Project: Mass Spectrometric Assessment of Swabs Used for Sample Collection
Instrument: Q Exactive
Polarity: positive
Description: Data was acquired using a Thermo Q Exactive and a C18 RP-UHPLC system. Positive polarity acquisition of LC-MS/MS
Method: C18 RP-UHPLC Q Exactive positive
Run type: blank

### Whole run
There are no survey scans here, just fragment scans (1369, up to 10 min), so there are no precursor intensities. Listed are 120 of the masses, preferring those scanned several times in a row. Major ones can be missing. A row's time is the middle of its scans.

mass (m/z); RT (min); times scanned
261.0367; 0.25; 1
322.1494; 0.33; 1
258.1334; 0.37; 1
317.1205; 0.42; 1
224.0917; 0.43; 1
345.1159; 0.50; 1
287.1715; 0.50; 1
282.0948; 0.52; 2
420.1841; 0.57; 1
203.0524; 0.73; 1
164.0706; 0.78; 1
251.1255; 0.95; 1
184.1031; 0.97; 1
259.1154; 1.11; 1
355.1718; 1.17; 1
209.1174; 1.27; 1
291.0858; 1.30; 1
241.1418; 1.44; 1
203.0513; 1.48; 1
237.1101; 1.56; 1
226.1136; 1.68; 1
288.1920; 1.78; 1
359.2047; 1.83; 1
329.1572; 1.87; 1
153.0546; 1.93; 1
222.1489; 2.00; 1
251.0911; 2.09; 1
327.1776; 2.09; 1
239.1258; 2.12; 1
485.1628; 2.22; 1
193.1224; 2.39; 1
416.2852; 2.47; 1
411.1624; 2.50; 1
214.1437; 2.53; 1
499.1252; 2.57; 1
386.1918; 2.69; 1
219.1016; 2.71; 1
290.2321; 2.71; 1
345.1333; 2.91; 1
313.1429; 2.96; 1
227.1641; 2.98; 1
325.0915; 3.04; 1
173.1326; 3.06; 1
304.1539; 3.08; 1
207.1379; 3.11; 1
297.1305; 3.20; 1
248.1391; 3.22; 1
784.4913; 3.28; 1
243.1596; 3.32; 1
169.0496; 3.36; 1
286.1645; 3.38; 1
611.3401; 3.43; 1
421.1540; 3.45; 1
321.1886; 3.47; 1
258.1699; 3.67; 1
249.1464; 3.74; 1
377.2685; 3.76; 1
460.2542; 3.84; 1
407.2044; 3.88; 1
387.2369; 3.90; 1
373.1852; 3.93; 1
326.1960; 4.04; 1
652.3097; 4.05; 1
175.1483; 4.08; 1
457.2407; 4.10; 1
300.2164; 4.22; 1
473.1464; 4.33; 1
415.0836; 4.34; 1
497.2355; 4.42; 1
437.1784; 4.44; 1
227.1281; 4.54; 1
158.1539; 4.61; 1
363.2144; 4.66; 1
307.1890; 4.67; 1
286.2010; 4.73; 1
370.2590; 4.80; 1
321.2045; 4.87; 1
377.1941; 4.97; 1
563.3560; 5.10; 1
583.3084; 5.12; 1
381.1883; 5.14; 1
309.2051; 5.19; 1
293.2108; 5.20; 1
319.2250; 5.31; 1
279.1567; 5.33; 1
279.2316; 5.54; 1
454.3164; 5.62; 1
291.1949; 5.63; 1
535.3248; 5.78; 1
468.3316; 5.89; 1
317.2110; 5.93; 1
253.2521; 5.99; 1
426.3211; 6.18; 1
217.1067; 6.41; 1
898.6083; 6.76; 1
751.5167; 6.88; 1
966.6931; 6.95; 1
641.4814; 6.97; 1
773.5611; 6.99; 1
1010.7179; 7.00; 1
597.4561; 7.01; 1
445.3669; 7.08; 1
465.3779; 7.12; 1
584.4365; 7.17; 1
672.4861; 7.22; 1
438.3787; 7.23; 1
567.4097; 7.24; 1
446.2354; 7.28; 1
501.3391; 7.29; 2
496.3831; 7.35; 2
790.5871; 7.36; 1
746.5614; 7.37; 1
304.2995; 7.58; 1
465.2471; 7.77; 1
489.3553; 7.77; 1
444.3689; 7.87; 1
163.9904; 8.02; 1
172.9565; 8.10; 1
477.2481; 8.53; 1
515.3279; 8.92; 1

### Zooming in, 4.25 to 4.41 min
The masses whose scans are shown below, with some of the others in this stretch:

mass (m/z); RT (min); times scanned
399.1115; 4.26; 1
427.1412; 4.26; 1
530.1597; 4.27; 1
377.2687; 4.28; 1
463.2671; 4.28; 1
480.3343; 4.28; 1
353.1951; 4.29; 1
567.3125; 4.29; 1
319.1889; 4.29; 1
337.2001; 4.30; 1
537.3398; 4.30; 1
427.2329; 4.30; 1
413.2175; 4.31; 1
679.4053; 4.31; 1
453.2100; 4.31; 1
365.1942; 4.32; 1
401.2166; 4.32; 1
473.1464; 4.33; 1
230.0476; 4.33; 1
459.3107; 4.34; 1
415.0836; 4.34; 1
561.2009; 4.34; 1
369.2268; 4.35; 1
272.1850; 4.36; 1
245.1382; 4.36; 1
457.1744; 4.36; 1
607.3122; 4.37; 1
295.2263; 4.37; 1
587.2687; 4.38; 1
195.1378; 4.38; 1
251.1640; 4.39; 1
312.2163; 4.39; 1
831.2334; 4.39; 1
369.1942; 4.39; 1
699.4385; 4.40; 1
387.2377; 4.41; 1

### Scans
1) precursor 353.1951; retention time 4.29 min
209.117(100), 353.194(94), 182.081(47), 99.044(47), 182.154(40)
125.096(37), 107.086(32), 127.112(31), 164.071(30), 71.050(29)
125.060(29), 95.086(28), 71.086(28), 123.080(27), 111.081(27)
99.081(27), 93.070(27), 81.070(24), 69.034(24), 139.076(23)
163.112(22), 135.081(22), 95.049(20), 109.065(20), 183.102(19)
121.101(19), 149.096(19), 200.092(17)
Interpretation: By mass alone: 163.112 C11H15O+, 149.096 C10H13O+, 139.076 C8H11O2+, 135.081 C9H11O+, 127.112 C8H15O+, 125.096 C8H13O+, 125.060 C7H9O2+, 123.080 C8H11O+, 121.101 C9H13+, 111.081 C7H11O+, 109.065 C7H9O+, 107.086 C8H11+, 99.081 C6H11O+, 99.044 C5H7O2+, 95.086 C7H11+, 95.049 C6H7O+, 93.070 C7H9+, 81.070 C6H9+, 71.086 C5H11+, 71.050 C4H7O+, 69.034 C4H5O+. No formula scored well. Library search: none.

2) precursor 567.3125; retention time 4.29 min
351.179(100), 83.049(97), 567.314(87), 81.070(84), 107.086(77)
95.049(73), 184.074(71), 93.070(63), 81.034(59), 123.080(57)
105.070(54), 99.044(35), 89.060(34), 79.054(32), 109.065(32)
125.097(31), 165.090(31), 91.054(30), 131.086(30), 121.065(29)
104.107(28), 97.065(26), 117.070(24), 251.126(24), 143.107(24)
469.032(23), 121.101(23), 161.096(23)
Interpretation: By mass alone: 143.107 C8H15O2+, 131.086 C10H11+, 123.080 C8H11O+, 121.101 C9H13+, 121.065 C8H9O+, 117.070 C9H9+, 109.065 C7H9O+, 107.086 C8H11+, 105.070 C8H9+, 104.107 C5H14NO+, 99.044 C5H7O2+, 97.065 C6H9O+, 95.049 C6H7O+, 93.070 C7H9+, 91.054 C7H7+, 89.060 C4H9O2+, 83.049 C5H7O+, 81.070 C6H9+, 81.034 C5H5O+, 79.054 C6H7+. Often a marker: 104.107 (choline), 91.054 (benzyl or tropylium), 89.060 (polyethylene glycol unit); isomers are possible. No formula scored well. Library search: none.

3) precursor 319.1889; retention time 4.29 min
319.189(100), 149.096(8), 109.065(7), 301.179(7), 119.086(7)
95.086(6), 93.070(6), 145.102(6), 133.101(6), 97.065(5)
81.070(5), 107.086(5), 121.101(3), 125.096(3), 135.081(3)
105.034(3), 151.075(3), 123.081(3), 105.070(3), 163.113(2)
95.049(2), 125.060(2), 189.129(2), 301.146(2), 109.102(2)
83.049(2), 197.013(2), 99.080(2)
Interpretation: The ion is C19H27O4+.
Peak assignments: 81.070 C6H9+; 83.049 C5H7O+; 93.070 C7H9+; 95.049 C6H7O+; 95.086 C7H11+; 97.065 C6H9O+; 99.080 C6H11O+; 105.034 C7H5O+; 105.070 C8H9+; 107.086 C8H11+; 109.065 C7H9O+; 109.102 C8H13+; 119.086 C9H11+; 121.101 C9H13+; 123.081 C8H11O+; 125.060 C7H9O2+; 125.096 C8H13O+; 133.101 C10H13+; 135.081 C9H11O+; 145.102 C11H13+; 149.096 C10H13O+; 151.075 C9H11O2+; 163.113 C11H15O+; 301.179 C19H25O3+; 319.189 precursor

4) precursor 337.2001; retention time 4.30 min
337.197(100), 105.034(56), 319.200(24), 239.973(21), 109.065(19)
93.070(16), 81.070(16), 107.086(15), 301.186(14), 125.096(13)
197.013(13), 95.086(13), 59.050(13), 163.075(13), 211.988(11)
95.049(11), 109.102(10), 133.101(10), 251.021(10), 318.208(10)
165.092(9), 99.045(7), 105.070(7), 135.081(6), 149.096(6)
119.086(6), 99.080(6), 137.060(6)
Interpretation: By mass alone: 149.096 C10H13O+, 137.060 C8H9O2+, 135.081 C9H11O+, 133.101 C10H13+, 125.096 C8H13O+, 119.086 C9H11+, 109.102 C8H13+, 109.065 C7H9O+, 107.086 C8H11+, 105.070 C8H9+, 99.080 C6H11O+, 99.045 C5H7O2+, 95.086 C7H11+, 95.049 C6H7O+, 93.070 C7H9+, 81.070 C6H9+, 59.050 C3H7O+. No formula scored well. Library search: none.

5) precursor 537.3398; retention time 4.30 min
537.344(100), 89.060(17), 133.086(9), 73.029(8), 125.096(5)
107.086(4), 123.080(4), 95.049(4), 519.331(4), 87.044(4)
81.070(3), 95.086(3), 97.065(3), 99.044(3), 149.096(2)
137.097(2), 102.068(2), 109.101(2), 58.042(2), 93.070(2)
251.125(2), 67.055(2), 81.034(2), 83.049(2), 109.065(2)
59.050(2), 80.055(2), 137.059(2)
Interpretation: Best ion formula, uncertain: C30H49O8+. This ion alone may not settle the call.
Peak assignments: 59.050 C3H7O+; 67.055 C5H7+; 73.029 C3H5O2+; 81.034 C5H5O+; 81.070 C6H9+; 83.049 C5H7O+; 87.044 C4H7O2+; 93.070 C7H9+; 95.049 C6H7O+; 95.086 C7H11+; 97.065 C6H9O+; 99.044 C5H7O2+; 107.086 C8H11+; 109.065 C7H9O+; 109.101 C8H13+; 123.080 C8H11O+; 125.096 C8H13O+; 137.059 C8H9O2+; 137.097 C9H13O+; 149.096 C10H13O+; 519.331 C30H47O7+; 537.344 precursor

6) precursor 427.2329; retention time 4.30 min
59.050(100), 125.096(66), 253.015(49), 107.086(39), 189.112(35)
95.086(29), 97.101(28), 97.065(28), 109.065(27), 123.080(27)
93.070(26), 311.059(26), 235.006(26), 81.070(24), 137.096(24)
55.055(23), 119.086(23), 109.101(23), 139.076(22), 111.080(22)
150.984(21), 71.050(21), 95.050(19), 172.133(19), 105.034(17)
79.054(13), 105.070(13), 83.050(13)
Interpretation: By mass alone: 172.133 C9H18NO2+, 139.076 C8H11O2+, 137.096 C9H13O+, 125.096 C8H13O+, 123.080 C8H11O+, 119.086 C9H11+, 111.080 C7H11O+, 109.101 C8H13+, 109.065 C7H9O+, 107.086 C8H11+, 105.070 C8H9+, 97.101 C7H13+, 97.065 C6H9O+, 95.086 C7H11+, 95.050 C6H7O+, 93.070 C7H9+, 83.050 C5H7O+, 81.070 C6H9+, 79.054 C6H7+, 71.050 C4H7O+, 59.050 C3H7O+, 55.055 C4H7+. No formula scored well. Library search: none.

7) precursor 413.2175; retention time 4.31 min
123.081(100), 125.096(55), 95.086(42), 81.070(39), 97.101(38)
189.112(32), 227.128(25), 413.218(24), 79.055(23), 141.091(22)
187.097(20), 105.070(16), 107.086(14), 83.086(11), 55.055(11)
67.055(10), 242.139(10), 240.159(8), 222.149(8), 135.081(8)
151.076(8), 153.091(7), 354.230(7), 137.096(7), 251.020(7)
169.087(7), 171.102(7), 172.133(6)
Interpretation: By mass alone: 172.133 C9H18NO2+, 171.102 C9H15O3+, 153.091 C9H13O2+, 151.076 C9H11O2+, 141.091 C8H13O2+, 137.096 C9H13O+, 135.081 C9H11O+, 125.096 C8H13O+, 123.081 C8H11O+, 107.086 C8H11+, 105.070 C8H9+, 97.101 C7H13+, 95.086 C7H11+, 83.086 C6H11+, 81.070 C6H9+, 79.055 C6H7+, 67.055 C5H7+, 55.055 C4H7+. Tentative formulas, best first: C21H33O8+ 0.46; C22H29N4O4+ 0.41. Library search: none. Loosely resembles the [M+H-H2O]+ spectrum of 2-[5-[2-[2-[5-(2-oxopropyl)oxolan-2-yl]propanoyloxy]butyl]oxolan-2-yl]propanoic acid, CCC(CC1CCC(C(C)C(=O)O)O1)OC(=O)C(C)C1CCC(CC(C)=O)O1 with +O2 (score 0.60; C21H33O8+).

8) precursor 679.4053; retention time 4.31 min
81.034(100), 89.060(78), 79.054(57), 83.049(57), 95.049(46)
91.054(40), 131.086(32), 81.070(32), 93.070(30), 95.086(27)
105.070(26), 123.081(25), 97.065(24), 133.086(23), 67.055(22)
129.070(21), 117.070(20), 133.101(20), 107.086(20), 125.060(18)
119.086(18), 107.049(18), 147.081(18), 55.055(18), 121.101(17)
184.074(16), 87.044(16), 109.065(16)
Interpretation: Tentative formulas, best first: C37H59O11+ 0.70. If right, neutral C37H58O11, [M+H]+. If C37H59O11+: peaks explained: 147.081 C10H11O+, 133.101 C10H13+, 131.086 C10H11+, 129.070 C10H9+, 125.060 C7H9O2+, 123.081 C8H11O+, 121.101 C9H13+, 119.086 C9H11+, 117.070 C9H9+, 109.065 C7H9O+, 107.086 C8H11+, 107.049 C7H7O+, 105.070 C8H9+, 97.065 C6H9O+, 95.086 C7H11+, 95.049 C6H7O+, 93.070 C7H9+, 91.054 C7H7+, 87.044 C4H7O2+, 83.049 C5H7O+, 81.070 C6H9+, 81.034 C5H5O+, 79.054 C6H7+, 67.055 C5H7+, 55.055 C4H7+. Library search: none. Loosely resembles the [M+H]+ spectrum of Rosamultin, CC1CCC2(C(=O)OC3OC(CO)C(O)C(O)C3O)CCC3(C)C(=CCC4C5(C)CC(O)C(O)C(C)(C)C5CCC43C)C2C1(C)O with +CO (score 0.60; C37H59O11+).

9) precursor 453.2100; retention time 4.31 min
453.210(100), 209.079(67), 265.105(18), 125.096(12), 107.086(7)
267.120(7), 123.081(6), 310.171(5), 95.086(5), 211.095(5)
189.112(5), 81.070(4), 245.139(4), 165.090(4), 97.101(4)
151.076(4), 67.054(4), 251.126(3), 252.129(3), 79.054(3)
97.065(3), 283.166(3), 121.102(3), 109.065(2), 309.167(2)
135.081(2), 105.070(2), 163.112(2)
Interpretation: Ion C21H34NaO9+, likely [M+Na]+ of C21H34O9; structure open.
Peak assignments: 67.054 C5H7+; 79.054 C6H7+; 81.070 C6H9+; 95.086 C7H11+; 97.065 C6H9O+; 97.101 C7H13+; 107.086 C8H11+; 121.102 C9H13+; 123.081 C8H11O+; 125.096 C8H13O+; 151.076 C9H11O2+; 189.112 C9H17O4+; 209.079 C9H14NaO4+; 211.095 C9H16NaO4+; 245.139 C12H21O5+; 251.126 C12H20NaO4+; 265.105 C12H18NaO5+; 267.120 C12H20NaO5+; 453.210 precursor

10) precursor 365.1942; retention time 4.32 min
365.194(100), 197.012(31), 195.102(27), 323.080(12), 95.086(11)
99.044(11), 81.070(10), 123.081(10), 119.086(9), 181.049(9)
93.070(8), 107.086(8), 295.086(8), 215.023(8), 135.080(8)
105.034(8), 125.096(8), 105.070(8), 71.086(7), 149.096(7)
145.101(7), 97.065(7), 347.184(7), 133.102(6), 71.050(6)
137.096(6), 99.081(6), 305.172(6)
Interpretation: Best ion formula, uncertain: C18H30NaO6+. A better scan would help confirm this.
Peak assignments: 71.050 C4H7O+; 71.086 C5H11+; 81.070 C6H9+; 93.070 C7H9+; 95.086 C7H11+; 97.065 C6H9O+; 99.044 C5H7O2+; 99.081 C6H11O+; 105.034 C7H5O+; 105.070 C8H9+; 107.086 C8H11+; 119.086 C9H11+; 123.081 C8H11O+; 125.096 C8H13O+; 133.102 C10H13+; 135.080 C9H11O+; 137.096 C9H13O+; 145.101 C11H13+; 149.096 C10H13O+; 181.049 C9H9O4+; 195.102 C11H15O3+; 305.172 C16H26NaO4+; 347.184 C18H28NaO5+; 365.194 precursor

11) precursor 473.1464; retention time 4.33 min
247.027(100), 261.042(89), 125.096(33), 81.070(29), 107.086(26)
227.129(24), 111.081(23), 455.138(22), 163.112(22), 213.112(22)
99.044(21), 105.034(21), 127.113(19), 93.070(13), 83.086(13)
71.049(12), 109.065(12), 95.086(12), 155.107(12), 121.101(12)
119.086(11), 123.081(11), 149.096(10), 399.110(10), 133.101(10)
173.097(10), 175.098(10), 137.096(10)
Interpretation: Losses from the precursor: H2O to 455.138. Tentative formulas, best first: C21H29O10S+ 0.52. If right, neutral C21H28O10S, [M+H]+. If C21H29O10S+: peaks explained: 455.138 C21H27O9S+, 399.110 C18H23O8S+, 261.042 C10H13O6S+, 247.027 C9H11O6S+, 227.129 C12H19O4+, 213.112 C11H17O4+, 175.098 C8H15O4+, 173.097 C12H13O+, 163.112 C11H15O+, 155.107 C9H15O2+, 149.096 C10H13O+, 137.096 C9H13O+, 133.101 C10H13+, 127.113 C8H15O+, 125.096 C8H13O+, 123.081 C8H11O+, 121.101 C9H13+, 119.086 C9H11+, 111.081 C7H11O+, 109.065 C7H9O+, 107.086 C8H11+, 105.034 C7H5O+, 99.044 C5H7O2+, 95.086 C7H11+, 93.070 C7H9+, 83.086 C6H11+, 81.070 C6H9+, 71.049 C4H7O+. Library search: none.

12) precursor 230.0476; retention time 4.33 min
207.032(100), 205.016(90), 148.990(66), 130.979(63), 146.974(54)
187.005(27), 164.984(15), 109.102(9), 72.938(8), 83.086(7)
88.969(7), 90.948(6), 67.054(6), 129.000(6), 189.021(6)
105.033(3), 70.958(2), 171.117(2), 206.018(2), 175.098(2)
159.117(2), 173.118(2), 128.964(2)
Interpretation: By mass alone: 83.086 C6H11+, 67.054 C5H7+. No formula scored well. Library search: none.

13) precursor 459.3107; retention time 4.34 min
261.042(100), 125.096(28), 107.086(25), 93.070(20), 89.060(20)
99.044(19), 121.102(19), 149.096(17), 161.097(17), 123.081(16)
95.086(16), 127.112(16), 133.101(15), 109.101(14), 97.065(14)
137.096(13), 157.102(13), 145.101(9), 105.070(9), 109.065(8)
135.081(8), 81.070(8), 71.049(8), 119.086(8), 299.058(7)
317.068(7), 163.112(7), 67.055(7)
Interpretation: By mass alone: 163.112 C11H15O+, 157.102 C12H13+, 149.096 C10H13O+, 145.101 C11H13+, 137.096 C9H13O+, 135.081 C9H11O+, 133.101 C10H13+, 127.112 C8H15O+, 125.096 C8H13O+, 123.081 C8H11O+, 121.102 C9H13+, 119.086 C9H11+, 109.101 C8H13+, 109.065 C7H9O+, 107.086 C8H11+, 105.070 C8H9+, 99.044 C5H7O2+, 97.065 C6H9O+, 95.086 C7H11+, 93.070 C7H9+, 89.060 C4H9O2+, 81.070 C6H9+, 71.049 C4H7O+, 67.055 C5H7+. Often a marker: 89.060 (polyethylene glycol unit); isomers are possible. No formula scored well. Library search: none.

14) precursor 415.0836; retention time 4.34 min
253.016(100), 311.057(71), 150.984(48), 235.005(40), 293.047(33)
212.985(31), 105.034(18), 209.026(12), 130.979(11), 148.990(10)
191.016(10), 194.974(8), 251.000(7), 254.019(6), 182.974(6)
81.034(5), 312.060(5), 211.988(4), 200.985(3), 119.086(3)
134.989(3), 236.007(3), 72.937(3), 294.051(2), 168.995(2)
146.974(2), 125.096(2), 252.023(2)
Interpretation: Reads as iron adduct ion (FeC17H26NO5Cl+).

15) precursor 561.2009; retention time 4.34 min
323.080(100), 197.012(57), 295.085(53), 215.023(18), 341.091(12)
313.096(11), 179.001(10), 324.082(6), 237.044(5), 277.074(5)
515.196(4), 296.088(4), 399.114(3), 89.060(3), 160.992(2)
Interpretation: Tentative formulas, best first: C26H33N4O8S+ 0.23. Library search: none.

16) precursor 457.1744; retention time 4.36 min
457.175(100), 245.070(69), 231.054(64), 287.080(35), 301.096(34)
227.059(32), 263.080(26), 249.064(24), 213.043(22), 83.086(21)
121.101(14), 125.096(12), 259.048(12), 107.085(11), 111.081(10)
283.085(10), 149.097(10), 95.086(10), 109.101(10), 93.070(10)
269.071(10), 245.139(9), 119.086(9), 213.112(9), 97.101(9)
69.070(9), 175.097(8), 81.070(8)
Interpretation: By mass alone: 149.097 C10H13O+, 125.096 C8H13O+, 121.101 C9H13+, 119.086 C9H11+, 111.081 C7H11O+, 109.101 C8H13+, 107.085 C8H11+, 97.101 C7H13+, 95.086 C7H11+, 93.070 C7H9+, 83.086 C6H11+, 81.070 C6H9+, 69.070 C5H9+. Tentative formulas, best first: C19H29N4O7S+ 0.18. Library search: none.

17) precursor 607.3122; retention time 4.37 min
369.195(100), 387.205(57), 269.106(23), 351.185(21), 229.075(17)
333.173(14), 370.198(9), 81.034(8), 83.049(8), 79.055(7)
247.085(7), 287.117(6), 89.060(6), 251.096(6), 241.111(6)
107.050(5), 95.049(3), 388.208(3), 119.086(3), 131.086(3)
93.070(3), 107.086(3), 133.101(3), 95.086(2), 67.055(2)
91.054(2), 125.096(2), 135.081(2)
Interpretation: Best ion formula, uncertain: C33H43N4O7+. A better scan would help confirm this.
Peak assignments: 79.055 C6H7+; 81.034 C5H5O+; 83.049 C5H7O+; 107.050 C7H7O+; 333.173 C22H23NO2+•; 351.185 C25H23N2+; 369.195 C25H25N2O+; 387.205 C22H29NO5+•

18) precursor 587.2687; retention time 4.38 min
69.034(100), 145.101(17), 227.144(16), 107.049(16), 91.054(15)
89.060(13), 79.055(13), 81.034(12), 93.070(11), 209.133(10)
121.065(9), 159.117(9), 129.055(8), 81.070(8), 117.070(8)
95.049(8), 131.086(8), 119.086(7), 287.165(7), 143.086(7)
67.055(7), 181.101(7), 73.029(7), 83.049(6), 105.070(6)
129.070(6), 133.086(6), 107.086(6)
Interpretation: The ion is C28H43O13+.
Peak assignments: 67.055 C5H7+; 69.034 C4H5O+; 73.029 C3H5O2+; 79.055 C6H7+; 81.034 C5H5O+; 81.070 C6H9+; 83.049 C5H7O+; 89.060 C4H9O2+; 91.054 C7H7+; 93.070 C7H9+; 95.049 C6H7O+; 105.070 C8H9+; 107.049 C7H7O+; 107.086 C8H11+; 117.070 C9H9+; 119.086 C9H11+; 121.065 C8H9O+; 129.055 C6H9O3+; 129.070 C10H9+; 131.086 C10H11+; 133.086 C6H13O3+; 143.086 C11H11+; 145.101 C11H13+; 159.117 C12H15+; 181.101 C14H13+; 209.133 C16H17+; 227.144 C16H19O+; 287.165 C18H23O3+

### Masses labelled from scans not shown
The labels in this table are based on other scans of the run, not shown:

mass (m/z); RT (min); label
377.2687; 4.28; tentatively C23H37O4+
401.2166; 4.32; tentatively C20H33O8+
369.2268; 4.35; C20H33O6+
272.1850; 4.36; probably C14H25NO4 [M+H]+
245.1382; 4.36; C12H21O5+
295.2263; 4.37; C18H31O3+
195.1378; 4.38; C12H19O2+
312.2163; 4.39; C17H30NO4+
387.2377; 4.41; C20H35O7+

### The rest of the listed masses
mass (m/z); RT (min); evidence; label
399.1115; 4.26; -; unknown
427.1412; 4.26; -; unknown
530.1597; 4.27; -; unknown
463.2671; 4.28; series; probably a PEG-type polymer or detergent, in a series with steps of C2H4O
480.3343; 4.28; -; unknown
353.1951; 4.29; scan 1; unknown
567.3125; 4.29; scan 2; unknown
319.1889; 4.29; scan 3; C19H27O4+
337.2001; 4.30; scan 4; unknown
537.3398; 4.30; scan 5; tentatively C30H49O8+
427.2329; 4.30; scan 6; unknown
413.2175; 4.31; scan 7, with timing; probably [M+H-H2O]+ of the molecule that gives 453.2100 (C21H34O9)
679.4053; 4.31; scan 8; unknown
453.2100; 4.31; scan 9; probably C21H34O9 [M+Na]+
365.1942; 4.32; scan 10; tentatively C18H30NaO6+
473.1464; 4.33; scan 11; unknown
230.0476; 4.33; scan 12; unknown
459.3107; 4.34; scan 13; unknown
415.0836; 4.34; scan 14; probably an iron adduct ion
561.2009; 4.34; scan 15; unknown
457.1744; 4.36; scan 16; unknown
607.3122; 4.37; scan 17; tentatively C33H43N4O7+
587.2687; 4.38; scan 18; C28H43O13+
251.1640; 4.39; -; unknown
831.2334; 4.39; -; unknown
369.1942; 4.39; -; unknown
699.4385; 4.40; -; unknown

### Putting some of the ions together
- At 4.31 min, 2 masses probably come from one molecule, C21H34O9: 453.2100 [M+Na]+ and 413.2175 [M+H-H2O]+.